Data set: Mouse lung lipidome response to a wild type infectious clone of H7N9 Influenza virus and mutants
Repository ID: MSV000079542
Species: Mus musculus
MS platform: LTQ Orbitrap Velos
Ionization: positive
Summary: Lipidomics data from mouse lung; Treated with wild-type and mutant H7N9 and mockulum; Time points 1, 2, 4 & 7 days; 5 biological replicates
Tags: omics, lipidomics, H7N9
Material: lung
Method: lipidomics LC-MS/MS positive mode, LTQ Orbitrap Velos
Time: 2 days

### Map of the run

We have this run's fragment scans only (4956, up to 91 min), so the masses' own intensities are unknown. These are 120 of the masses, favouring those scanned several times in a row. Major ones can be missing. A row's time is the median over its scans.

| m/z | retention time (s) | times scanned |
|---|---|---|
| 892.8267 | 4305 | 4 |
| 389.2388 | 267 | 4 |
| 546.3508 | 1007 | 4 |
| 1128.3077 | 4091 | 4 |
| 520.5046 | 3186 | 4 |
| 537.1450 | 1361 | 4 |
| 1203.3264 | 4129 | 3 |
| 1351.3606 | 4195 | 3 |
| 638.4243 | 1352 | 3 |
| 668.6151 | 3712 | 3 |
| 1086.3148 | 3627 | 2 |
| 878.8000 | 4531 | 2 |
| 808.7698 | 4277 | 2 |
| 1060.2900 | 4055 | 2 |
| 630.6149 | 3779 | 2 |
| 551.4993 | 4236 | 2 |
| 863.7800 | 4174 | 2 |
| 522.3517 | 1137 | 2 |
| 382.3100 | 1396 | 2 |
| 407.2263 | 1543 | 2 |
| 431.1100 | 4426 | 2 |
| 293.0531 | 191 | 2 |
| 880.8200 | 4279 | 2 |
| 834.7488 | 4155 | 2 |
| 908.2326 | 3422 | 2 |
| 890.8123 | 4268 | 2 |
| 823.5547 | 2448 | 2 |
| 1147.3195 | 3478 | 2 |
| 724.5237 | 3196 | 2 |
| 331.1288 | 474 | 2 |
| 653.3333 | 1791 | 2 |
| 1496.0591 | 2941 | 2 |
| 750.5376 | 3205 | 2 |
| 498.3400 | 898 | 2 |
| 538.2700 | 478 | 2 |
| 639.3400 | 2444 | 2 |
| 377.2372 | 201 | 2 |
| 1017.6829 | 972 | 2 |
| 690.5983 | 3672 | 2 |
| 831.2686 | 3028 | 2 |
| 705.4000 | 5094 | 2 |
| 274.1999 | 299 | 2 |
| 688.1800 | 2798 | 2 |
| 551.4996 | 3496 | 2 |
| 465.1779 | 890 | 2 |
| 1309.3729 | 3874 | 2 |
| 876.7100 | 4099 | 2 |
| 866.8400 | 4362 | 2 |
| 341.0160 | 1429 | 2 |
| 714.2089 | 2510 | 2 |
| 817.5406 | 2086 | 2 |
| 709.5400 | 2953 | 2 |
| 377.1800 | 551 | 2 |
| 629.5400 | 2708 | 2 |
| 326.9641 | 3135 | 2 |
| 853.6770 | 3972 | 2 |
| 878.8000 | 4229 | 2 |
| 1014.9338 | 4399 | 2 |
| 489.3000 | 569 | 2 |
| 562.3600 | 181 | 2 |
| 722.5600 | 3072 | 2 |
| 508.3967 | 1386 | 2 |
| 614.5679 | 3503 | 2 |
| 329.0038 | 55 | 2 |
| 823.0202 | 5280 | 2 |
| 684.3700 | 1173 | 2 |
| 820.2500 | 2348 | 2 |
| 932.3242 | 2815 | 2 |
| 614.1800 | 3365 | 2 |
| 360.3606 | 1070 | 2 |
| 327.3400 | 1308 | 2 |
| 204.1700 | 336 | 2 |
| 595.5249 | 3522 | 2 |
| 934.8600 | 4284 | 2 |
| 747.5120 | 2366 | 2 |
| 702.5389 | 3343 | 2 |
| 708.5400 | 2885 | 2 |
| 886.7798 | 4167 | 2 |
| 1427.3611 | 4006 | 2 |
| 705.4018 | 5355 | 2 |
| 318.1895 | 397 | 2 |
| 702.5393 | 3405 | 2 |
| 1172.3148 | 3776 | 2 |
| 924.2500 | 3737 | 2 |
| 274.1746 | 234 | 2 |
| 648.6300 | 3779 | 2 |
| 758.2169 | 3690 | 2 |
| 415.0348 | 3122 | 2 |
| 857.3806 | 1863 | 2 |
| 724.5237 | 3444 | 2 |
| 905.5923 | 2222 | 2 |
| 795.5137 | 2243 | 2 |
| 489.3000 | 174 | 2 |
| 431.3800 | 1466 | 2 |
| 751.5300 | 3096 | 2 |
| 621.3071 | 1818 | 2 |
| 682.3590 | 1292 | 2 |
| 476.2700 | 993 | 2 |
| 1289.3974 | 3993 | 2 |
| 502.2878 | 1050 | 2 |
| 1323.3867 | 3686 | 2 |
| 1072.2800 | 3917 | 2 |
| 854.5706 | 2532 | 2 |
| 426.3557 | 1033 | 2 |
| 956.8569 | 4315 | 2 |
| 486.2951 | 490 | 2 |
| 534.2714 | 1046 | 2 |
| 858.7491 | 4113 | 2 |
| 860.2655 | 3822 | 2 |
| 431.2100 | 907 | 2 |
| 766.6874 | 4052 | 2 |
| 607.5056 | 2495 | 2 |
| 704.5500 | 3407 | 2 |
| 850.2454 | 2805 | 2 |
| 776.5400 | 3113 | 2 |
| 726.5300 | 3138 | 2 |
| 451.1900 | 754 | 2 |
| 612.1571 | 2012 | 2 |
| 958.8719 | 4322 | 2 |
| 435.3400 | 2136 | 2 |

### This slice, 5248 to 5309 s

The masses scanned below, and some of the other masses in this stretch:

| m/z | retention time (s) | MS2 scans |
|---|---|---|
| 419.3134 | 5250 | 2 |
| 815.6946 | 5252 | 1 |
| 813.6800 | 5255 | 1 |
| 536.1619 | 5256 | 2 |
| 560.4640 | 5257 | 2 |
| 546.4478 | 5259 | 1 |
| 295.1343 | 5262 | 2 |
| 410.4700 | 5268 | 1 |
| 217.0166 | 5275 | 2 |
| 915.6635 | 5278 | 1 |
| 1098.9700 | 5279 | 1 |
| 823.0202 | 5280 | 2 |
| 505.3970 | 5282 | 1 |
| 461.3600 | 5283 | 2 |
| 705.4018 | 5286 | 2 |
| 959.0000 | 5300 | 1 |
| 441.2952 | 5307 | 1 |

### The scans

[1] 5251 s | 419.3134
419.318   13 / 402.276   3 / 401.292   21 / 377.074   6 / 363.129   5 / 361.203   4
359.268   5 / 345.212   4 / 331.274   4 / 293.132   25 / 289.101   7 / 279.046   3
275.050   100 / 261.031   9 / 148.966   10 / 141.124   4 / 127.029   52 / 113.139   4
Composition C26H43O4+; not identified further. A better scan would help confirm this. Some main peaks are unassigned, so the spectrum may be mixed.

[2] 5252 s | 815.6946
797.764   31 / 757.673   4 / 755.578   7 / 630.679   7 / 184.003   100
Best ion formula, uncertain: C47H96N2O6P+. A better scan would help confirm this.

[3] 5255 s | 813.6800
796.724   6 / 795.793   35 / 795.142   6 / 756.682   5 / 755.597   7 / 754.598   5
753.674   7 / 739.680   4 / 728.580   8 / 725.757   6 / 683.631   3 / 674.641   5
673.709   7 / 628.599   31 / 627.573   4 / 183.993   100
Best ion formula, uncertain: C47H94N2O6P+. A better scan would help confirm this.

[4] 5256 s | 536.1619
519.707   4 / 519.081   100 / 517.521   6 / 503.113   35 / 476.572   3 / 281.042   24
Reads as siloxane background ion. A better scan would help confirm this. Estimated probability 0.93.

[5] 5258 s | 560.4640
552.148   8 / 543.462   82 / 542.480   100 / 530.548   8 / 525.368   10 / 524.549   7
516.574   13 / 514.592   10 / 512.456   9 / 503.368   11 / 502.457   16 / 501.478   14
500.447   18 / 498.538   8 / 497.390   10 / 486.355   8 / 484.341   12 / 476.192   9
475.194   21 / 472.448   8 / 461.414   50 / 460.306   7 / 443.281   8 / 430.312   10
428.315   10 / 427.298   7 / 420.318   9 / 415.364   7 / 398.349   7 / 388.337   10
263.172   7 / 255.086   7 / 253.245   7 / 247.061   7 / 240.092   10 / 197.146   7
Best ion formula, uncertain: C35H62NO4+. A better scan would help confirm this.

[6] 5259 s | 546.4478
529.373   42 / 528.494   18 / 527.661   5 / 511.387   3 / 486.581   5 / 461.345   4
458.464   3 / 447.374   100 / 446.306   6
Best ion formula, uncertain: C34H60NO4+. A better scan would help confirm this.

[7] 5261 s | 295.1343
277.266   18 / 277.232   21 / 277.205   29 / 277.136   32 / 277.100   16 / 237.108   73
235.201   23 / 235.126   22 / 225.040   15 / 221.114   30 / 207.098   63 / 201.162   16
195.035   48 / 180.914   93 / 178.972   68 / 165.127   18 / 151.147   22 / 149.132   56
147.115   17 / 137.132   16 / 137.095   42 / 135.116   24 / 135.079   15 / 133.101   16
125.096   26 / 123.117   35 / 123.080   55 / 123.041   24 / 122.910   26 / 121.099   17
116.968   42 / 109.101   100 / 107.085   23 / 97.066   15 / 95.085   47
Reads as siloxane background ion. A better scan would help confirm this. Estimated probability 0.93.

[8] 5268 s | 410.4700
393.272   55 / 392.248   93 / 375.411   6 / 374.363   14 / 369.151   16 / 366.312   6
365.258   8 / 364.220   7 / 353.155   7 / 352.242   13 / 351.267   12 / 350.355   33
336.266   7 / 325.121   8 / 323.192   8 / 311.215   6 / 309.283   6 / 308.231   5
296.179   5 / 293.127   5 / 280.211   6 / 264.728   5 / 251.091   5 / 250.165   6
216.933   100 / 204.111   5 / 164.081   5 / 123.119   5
Best ion formula, uncertain: C28H60N+. A better scan would help confirm this.

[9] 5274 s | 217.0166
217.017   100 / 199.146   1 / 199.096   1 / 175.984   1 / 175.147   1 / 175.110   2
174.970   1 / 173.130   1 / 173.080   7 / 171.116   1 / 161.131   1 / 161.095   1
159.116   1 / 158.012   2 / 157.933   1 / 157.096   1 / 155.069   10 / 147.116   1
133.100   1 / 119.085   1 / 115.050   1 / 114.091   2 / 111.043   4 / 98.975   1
Neutral losses: C3H6 to 174.970. By mass alone: 111.043 C6H7O2+. Formula: undetermined. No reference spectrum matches.

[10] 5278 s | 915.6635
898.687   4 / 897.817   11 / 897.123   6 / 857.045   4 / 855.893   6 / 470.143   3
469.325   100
Best ion formula, uncertain: C56H92NaO8+. A better scan would help confirm this. Estimated probability 0.73.

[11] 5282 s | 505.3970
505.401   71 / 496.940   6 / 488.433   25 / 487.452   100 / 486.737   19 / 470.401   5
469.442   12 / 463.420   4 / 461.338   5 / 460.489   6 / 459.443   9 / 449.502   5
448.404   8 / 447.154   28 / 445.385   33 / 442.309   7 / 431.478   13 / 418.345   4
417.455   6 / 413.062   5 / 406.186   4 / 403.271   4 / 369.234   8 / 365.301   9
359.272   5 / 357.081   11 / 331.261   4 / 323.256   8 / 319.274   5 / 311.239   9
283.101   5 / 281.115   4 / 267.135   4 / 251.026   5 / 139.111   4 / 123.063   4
Best ion formula, uncertain: C30H53N2O4+. A better scan would help confirm this. Some main peaks are unassigned, so the spectrum may be mixed.

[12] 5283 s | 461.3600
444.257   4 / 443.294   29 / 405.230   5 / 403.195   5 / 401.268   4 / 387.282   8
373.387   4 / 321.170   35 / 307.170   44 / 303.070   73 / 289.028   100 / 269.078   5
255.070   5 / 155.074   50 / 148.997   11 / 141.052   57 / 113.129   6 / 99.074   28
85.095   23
Composition C29H49O4+; not identified further. A better scan would help confirm this. Some main peaks are unassigned, so the spectrum may be mixed.

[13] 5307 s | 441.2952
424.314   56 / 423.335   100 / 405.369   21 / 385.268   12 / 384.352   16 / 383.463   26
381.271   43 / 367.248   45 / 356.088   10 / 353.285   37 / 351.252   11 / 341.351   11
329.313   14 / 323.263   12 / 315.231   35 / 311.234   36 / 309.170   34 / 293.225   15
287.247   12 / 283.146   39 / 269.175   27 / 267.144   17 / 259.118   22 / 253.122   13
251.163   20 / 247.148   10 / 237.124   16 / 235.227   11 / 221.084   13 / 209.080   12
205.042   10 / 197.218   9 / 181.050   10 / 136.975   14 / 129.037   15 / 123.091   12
Best ion formula, uncertain: C26H42NaO4+. A better scan would help confirm this.

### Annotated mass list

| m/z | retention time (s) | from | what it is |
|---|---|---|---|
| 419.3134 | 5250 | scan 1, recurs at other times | probably C26H43O4+ (the spectrum may be mixed) (perhaps background, or a peak's tail) |
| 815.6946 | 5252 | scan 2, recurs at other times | tentatively C47H96N2O6P+ (perhaps background, or a peak's tail) |
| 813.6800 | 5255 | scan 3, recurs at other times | tentatively C47H94N2O6P+ (perhaps background, or a peak's tail) |
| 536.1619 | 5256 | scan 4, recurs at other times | probably a siloxane background ion (perhaps background, or a peak's tail) |
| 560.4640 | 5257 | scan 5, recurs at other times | tentatively C35H62NO4+ (perhaps background, or a peak's tail) |
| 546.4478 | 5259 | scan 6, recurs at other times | tentatively C34H60NO4+ (perhaps background, or a peak's tail) |
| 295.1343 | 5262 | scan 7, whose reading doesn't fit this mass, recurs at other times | unlabelled (perhaps background, or a peak's tail) |
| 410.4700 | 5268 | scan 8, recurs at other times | tentatively C28H60N+ (perhaps background, or a peak's tail) |
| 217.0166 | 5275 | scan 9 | unlabelled |
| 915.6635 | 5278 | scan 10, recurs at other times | tentatively C56H92NaO8+ (perhaps background, or a peak's tail) |
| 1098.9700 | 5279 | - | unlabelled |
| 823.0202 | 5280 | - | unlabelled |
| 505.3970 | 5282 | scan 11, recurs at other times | tentatively C30H53N2O4+ (the spectrum may be mixed) (perhaps background, or a peak's tail) |
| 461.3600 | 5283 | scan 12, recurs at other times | probably C29H49O4+ (the spectrum may be mixed) (perhaps background, or a peak's tail) |
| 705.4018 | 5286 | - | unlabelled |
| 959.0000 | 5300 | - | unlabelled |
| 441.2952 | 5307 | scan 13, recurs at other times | tentatively C26H42NaO4+ (perhaps background, or a peak's tail) |